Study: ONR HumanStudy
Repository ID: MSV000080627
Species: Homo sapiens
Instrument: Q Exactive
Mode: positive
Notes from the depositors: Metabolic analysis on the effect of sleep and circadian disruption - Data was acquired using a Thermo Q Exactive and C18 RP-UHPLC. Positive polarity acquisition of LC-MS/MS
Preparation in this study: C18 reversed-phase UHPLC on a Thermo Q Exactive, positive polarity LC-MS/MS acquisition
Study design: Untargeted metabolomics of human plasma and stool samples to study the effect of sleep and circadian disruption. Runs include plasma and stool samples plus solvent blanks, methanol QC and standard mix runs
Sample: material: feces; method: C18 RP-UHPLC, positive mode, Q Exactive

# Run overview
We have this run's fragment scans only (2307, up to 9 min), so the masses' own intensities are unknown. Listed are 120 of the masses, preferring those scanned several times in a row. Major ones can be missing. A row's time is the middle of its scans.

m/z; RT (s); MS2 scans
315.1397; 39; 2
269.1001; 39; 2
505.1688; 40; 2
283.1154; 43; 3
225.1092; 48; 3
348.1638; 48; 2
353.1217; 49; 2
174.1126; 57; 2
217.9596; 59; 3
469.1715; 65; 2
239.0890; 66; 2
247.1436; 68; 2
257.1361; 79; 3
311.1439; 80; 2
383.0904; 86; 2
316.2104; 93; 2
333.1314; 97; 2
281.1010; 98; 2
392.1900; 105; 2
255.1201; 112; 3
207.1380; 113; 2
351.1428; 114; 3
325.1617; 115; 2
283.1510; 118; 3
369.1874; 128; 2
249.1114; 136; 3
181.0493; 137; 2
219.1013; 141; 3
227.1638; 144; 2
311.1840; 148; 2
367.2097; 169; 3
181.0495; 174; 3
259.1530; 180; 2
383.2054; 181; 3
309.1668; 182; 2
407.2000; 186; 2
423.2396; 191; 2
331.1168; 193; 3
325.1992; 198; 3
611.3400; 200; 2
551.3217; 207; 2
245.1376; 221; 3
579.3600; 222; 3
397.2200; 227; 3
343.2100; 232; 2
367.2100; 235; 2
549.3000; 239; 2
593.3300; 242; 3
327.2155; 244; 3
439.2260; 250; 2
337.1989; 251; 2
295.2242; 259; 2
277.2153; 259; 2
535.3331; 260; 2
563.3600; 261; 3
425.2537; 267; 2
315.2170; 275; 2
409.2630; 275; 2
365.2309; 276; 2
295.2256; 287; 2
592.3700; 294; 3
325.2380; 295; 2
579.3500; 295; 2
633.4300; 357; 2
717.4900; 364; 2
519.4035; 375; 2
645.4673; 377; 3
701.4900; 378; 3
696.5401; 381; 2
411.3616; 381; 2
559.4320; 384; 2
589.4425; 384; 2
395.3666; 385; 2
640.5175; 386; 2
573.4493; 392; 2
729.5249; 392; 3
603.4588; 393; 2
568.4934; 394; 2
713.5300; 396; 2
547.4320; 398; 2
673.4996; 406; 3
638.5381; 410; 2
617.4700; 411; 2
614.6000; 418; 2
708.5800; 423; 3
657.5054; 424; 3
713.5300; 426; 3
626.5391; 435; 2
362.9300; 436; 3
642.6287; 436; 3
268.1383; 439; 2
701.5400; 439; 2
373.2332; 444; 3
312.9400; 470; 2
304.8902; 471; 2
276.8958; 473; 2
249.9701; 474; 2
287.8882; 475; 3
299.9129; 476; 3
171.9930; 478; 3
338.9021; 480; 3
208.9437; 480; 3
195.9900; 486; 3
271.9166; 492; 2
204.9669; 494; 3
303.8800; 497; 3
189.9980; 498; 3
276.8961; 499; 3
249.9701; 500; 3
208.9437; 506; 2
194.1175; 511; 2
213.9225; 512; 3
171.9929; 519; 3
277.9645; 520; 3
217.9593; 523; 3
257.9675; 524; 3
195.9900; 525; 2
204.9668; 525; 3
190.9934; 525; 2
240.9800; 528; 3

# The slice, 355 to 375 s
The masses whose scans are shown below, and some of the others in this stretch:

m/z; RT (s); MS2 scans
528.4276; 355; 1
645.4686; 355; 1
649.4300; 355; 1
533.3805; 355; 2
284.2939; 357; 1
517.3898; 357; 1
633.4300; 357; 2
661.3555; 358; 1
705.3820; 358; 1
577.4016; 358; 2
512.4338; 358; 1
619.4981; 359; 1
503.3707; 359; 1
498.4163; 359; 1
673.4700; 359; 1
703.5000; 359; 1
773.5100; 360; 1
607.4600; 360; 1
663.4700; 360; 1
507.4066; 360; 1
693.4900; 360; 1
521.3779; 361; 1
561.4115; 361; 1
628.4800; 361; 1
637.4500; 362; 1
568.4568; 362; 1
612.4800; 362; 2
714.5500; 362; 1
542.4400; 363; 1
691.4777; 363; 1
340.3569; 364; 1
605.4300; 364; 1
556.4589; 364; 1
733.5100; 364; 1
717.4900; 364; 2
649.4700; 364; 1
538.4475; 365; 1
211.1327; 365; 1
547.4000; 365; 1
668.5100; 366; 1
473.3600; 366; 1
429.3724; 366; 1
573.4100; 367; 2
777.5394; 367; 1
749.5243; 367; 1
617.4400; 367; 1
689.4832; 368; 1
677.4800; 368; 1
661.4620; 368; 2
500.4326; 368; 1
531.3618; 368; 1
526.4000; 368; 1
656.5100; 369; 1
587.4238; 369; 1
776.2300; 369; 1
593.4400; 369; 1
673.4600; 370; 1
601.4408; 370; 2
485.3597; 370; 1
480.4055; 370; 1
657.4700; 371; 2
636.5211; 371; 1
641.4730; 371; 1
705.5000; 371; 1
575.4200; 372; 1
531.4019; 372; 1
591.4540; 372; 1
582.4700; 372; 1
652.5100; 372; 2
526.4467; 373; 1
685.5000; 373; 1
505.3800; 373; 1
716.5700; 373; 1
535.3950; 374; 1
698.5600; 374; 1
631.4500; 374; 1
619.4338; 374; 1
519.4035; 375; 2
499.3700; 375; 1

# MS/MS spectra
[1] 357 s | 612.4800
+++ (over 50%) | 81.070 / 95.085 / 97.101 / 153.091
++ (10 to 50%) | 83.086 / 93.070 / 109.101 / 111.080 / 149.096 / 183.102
Tentative composition C35H66NO7+.

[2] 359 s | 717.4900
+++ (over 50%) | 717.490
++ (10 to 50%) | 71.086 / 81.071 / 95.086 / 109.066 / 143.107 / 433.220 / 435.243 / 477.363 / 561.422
Fragments with one fitting formula: 109.066 C7H9O+, 95.086 C7H11+, 81.071 C6H9+, 71.086 C5H11+. No confident formula. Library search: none.

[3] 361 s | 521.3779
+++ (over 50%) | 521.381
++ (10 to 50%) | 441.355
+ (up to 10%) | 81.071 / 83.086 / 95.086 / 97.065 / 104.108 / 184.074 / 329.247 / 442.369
Fragments with one fitting formula: 104.108 C5H14NO+, 95.086 C7H11+, 83.086 C6H11+, 81.071 C6H9+. Possible markers: 104.108 (choline). No confident formula. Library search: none.

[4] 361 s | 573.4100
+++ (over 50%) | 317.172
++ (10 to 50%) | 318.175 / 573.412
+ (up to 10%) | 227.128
Ion C33H58NaO6+, likely [M+Na]+ of C33H58O6; structure open.

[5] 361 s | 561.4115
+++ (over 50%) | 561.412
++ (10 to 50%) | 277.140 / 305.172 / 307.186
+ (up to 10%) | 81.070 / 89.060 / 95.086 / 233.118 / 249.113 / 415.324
Ion C32H58NaO6+, likely [M+Na]+ of C32H58O6; structure open. Another ion of the same compound would help confirm this.

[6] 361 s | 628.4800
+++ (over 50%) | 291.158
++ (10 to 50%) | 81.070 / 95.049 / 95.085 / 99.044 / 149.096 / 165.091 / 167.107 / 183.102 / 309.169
Tentative composition C35H66NO8+.

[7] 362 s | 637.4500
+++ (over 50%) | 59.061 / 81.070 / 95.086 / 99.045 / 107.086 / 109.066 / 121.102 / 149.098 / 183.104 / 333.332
Fragments with one fitting formula: 107.086 C8H11+, 99.045 C5H7O2+, 95.086 C7H11+, 81.070 C6H9+, 59.061 C2H7N2+. No confident formula. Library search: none.

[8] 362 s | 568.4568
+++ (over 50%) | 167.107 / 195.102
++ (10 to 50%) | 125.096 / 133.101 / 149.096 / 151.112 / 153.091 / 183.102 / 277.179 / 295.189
Appears at about the same time as scan 4, and the two masses fit one molecule, C33H58O6, as [M+Na]+ there and [M+NH4]+ here. The ion is then C33H62NO6+.

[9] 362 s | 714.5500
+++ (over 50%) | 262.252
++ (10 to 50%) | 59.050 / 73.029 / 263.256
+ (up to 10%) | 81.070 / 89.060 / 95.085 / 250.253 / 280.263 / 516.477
Tentatively the lipid HexCer 34:2;O3 (C40H75NO9, [M+H]+).

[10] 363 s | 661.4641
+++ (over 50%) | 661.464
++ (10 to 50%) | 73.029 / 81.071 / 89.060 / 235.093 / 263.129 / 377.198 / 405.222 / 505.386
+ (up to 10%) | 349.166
Tentative composition C34H70KO9+. Another ion of the same compound would help confirm this.

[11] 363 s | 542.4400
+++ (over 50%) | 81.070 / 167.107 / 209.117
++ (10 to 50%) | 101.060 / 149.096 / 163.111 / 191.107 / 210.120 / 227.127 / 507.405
Mass differences fit H2O + NH3 to 507.405. Fragments with one fitting formula: 81.070 C6H9+. Ranked ion formulas (unconfirmed): C31H60NO6+, score 0.68. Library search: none.

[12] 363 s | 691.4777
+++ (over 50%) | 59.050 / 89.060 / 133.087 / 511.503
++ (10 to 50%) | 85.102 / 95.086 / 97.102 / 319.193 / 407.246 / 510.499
Fragments with one fitting formula: 97.102 C7H13+, 95.086 C7H11+, 89.060 C4H9O2+, 85.102 C6H13+, 59.050 C3H7O+. Possible markers: 89.060 (polyethylene glycol unit). No confident formula. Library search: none.

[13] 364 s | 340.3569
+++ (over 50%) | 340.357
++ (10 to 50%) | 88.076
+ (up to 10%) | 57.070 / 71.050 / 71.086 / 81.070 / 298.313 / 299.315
Ion C22H46NO+, likely [M+H]+ of C22H45NO; structure open.
Ranked candidates for C22H45NO [M+H]+: 0.47 N-octadecylbutanamide, CCCCCCCCCCCCCCCCCCNC(=O)CCC | 0.04 2-methyl-N-octadecylpropanamide, CCCCCCCCCCCCCCCCCCNC(=O)C(C)C | 0.49 something else

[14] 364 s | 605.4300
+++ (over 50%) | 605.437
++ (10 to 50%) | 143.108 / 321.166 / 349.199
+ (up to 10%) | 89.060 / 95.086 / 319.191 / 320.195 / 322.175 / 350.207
Fragments with one fitting formula: 95.086 C7H11+, 89.060 C4H9O2+. Possible markers: 89.060 (polyethylene glycol unit). No confident formula. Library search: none.

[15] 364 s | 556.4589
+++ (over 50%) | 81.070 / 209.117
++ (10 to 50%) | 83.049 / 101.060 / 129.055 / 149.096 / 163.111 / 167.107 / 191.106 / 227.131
Comes out with scan 5, and together they fit one molecule, C32H58O6, as [M+Na]+ there and [M+NH4]+ here. The ion is then C32H62NO6+.

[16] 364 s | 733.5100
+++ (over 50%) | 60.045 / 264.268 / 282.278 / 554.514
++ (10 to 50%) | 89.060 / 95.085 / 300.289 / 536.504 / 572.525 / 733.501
Fragments with one fitting formula: 95.085 C7H11+, 89.060 C4H9O2+, 60.045 C2H6NO+. Possible markers: 89.060 (polyethylene glycol unit). No confident formula. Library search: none.

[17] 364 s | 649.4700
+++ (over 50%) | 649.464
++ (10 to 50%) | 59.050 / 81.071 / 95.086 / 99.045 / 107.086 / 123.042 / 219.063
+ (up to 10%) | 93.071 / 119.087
Fragments with one fitting formula: 107.086 C8H11+, 99.045 C5H7O2+, 95.086 C7H11+, 81.071 C6H9+, 59.050 C3H7O+. No confident formula. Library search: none.

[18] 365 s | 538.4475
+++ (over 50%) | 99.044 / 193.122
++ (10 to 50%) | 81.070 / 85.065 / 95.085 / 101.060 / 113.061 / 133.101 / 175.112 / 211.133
Tentative composition C32H60NO5+.

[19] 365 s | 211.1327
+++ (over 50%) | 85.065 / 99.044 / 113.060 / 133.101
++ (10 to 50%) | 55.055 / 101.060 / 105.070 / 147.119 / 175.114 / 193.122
Ion formula C12H19O3+; adduct and structure open.

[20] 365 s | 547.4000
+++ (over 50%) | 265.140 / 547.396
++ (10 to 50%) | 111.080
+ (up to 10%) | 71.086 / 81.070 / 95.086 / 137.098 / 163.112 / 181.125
Fragments with one fitting formula: 95.086 C7H11+, 81.070 C6H9+. No confident formula. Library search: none.

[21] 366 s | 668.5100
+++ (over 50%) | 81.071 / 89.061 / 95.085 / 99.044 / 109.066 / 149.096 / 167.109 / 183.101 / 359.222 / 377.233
Tentative composition C38H70NO8+.

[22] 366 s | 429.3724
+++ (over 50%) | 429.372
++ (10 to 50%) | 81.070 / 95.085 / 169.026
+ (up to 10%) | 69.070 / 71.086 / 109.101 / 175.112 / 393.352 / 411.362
Ion C29H49O2+, likely [M+H]+ of C29H48O2; structure open. Class: Steroids and steroid derivatives.
Ranked candidates for C29H48O2 [M+H]+: 0.46 CCC(CCC(C)C1CCC2C3C(=O)C=C4CC(O)CCC4(C)C3CCC12C)C(C)C | 0.08 Stigmastane-3,6-dione, CCC(CCC(C)C1CCC2C3CC(=O)C4CC(=O)CCC4(C)C3CCC12C)C(C)C | 0.04 CCC(CCC(C)C1CCC2C3C(C=O)=C4CC(O)CCC4(C)C3CCC12C)C(C)C | 0.03 CCC(CCC(C)C1CCC2C3C(=O)C(=O)C4CCCCC4(C)C3CCC12C)C(C)C | 0.39 something else

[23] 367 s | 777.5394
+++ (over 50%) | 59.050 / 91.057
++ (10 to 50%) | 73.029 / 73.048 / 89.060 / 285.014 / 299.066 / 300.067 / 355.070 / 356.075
Tentative composition C43H79NaO8P+. Another ion of the same compound would help confirm this.

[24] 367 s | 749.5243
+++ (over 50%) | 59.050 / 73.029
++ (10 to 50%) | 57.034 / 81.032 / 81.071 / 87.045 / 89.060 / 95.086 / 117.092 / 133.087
Fragments with one fitting formula: 117.092 C6H13O2+, 89.060 C4H9O2+, 87.045 C4H7O2+, 73.029 C3H5O2+, 59.050 C3H7O+. Possible markers: 89.060 (polyethylene glycol unit). No confident formula. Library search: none.

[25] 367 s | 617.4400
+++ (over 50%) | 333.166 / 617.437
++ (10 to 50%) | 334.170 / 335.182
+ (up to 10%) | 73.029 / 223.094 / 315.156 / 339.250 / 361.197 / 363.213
Tentative composition C35H62NaO7+. Another ion of the same compound would help confirm this.

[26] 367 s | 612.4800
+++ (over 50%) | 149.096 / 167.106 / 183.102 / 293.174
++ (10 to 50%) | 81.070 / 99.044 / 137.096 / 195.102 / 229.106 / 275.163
Tentative composition C35H66NO7+.

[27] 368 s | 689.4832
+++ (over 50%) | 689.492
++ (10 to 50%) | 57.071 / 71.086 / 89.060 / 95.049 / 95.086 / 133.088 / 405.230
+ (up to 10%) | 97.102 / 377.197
Fragments with one fitting formula: 97.102 C7H13+, 95.086 C7H11+, 89.060 C4H9O2+, 71.086 C5H11+, 57.071 C4H9+. Possible markers: 89.060 (polyethylene glycol unit). No confident formula. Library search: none.

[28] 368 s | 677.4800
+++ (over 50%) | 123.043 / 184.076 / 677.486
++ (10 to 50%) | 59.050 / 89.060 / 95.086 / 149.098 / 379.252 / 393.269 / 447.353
Fragments with one fitting formula: 95.086 C7H11+, 89.060 C4H9O2+, 59.050 C3H7O+. Possible markers: 89.060 (polyethylene glycol unit). No confident formula. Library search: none.

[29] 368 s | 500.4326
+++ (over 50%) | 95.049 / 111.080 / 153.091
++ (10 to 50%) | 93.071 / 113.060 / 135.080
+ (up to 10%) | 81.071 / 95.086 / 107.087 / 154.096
Fragments with one fitting formula: 107.087 C8H11+, 95.086 C7H11+, 93.071 C7H9+, 81.071 C6H9+. Ranked ion formulas (unconfirmed): C29H58NO5+, score 0.63. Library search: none.

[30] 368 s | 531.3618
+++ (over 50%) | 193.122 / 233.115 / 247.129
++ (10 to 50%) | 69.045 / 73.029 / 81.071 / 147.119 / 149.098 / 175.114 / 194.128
Fragments with one fitting formula: 81.071 C6H9+, 73.029 C3H5O2+, 69.045 C3H5N2+. No confident formula. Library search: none.

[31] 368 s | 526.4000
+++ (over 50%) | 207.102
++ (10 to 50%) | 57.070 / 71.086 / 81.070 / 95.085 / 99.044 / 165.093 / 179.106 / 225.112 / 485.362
Fragments with one fitting formula: 95.085 C7H11+, 81.070 C6H9+, 71.086 C5H11+, 57.070 C4H9+. No confident formula. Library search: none.

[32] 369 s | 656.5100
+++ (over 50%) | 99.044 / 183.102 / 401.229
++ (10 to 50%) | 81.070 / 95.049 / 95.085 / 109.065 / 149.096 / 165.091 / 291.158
Ion formula C37H70NO8+; adduct and structure open. Class: Fatty Acyls.

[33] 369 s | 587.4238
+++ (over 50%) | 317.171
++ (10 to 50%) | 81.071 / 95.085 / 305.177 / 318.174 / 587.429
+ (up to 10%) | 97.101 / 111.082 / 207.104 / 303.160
Fragments with one fitting formula: 111.082 C7H11O+, 97.101 C7H13+, 95.085 C7H11+, 81.071 C6H9+. No confident formula. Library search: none.

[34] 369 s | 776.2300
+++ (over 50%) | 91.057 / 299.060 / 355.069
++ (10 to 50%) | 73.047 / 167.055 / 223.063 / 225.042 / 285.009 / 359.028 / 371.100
Likely siloxane background ion.

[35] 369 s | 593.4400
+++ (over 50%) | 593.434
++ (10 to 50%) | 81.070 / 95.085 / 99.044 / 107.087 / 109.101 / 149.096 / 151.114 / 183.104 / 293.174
Fragments with one fitting formula: 109.101 C8H13+, 107.087 C8H11+, 95.085 C7H11+, 81.070 C6H9+. No confident formula. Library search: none.

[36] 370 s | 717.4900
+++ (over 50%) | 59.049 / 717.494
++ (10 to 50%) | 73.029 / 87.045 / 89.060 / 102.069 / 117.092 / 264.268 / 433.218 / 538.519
Fragments with one fitting formula: 117.092 C6H13O2+, 89.060 C4H9O2+, 87.045 C4H7O2+, 73.029 C3H5O2+, 59.049 C3H7O+. Possible markers: 89.060 (polyethylene glycol unit). No confident formula. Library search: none.

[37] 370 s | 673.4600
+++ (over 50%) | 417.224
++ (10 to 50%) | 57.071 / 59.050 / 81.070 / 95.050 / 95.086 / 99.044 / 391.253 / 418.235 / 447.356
Fragments with one fitting formula: 95.086 C7H11+, 95.050 C6H7O+, 81.070 C6H9+, 59.050 C3H7O+, 57.071 C4H9+. No confident formula. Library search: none.

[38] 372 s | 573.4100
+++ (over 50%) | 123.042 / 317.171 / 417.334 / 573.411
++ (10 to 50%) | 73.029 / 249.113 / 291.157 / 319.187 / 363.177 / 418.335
Ion C33H58NaO6+, likely [M+Na]+ of C33H58O6; structure open. This scan alone may not settle the call.

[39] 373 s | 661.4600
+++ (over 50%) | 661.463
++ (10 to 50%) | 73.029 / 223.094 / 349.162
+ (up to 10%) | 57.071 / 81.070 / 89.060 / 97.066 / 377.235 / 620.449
Ion C37H66NaO8+, likely [M+Na]+ of C37H66O8; structure open. Another ion of the same compound would help confirm this.

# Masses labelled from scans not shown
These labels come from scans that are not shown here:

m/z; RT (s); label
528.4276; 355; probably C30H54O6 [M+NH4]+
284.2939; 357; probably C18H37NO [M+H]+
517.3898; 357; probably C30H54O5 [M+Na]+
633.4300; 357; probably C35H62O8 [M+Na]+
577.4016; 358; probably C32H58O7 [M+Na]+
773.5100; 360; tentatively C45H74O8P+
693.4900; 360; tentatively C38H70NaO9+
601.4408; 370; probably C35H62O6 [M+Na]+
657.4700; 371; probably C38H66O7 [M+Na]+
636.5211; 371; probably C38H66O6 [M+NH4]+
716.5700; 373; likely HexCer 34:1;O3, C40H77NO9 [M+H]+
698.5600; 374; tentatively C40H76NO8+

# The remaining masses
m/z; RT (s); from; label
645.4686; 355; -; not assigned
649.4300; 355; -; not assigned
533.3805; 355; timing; probably [M+Na]+ of the molecule that gives 528.4276 (C30H54O6)
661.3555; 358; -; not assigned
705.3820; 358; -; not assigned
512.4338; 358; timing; probably [M+NH4]+ of the molecule that gives 517.3898 (C30H54O5)
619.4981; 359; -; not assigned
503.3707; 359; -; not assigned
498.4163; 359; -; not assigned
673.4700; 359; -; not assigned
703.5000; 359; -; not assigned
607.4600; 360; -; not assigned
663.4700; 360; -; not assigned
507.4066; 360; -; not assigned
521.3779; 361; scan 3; not assigned
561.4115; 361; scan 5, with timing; probably [M+Na]+ of the molecule that gives 556.4589 (C32H58O6)
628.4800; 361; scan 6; tentatively C35H66NO8+
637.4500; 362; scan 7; not assigned
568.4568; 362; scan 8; probably C33H58O6 [M+NH4]+
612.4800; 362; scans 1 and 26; tentatively C35H66NO7+
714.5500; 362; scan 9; tentatively HexCer 34:2;O3, C40H75NO9 [M+H]+
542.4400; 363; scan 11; not assigned
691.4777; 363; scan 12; not assigned
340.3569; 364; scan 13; probably C22H45NO [M+H]+
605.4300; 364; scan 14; not assigned
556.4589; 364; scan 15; probably C32H58O6 [M+NH4]+
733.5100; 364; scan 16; not assigned
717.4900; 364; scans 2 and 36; not assigned
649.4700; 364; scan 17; not assigned
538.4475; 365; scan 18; tentatively C32H60NO5+
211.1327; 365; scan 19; C12H19O3+
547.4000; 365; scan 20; not assigned
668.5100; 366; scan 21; tentatively C38H70NO8+
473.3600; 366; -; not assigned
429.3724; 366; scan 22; probably C29H48O2 [M+H]+
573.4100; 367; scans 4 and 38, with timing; probably [M+Na]+ of the molecule that gives 568.4568 (C33H58O6)
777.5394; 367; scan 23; tentatively C43H79NaO8P+
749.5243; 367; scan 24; not assigned
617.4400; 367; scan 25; tentatively C35H62NaO7+
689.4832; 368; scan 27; not assigned
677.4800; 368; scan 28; not assigned
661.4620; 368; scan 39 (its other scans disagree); probably C37H66O8 [M+Na]+
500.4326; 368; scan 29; not assigned
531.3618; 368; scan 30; not assigned
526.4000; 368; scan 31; not assigned
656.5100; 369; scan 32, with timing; probably [M+NH4]+ of the molecule that gives 661.4620 (C37H66O8)
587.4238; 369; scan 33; not assigned
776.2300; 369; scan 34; probably a siloxane background ion
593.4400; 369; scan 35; not assigned
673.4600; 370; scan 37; not assigned
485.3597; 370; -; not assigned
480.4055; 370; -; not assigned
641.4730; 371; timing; probably [M+Na]+ of the molecule that gives 636.5211 (C38H66O6)
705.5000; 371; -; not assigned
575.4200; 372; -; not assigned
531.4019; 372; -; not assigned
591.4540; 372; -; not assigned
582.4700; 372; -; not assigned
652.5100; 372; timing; probably [M+NH4]+ of the molecule that gives 657.4700 (C38H66O7)
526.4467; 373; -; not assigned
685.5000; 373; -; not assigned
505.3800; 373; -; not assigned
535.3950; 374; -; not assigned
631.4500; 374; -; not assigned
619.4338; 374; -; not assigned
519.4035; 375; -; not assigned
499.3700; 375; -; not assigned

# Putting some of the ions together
- At 355 s, 2 masses probably come from one molecule, C30H54O6: 528.4276 [M+NH4]+ and 533.3805 [M+Na]+.
- At 357 s, 2 masses probably come from one molecule, C30H54O5: 517.3898 [M+Na]+ and 512.4338 [M+NH4]+.
- At 362 s, 2 masses probably come from one molecule, C33H58O6: 568.4568 [M+NH4]+ and 573.4100 [M+Na]+.
- At 364 s, 2 masses probably come from one molecule, C32H58O6: 556.4589 [M+NH4]+ and 561.4115 [M+Na]+.
- At 368 s, 2 masses probably come from one molecule, C37H66O8: 661.4620 [M+Na]+ and 656.5100 [M+NH4]+.
- At 371 s, 2 masses probably come from one molecule, C38H66O7: 657.4700 [M+Na]+ and 652.5100 [M+NH4]+.
- At 371 s, 2 masses probably come from one molecule, C38H66O6: 636.5211 [M+NH4]+ and 641.4730 [M+Na]+.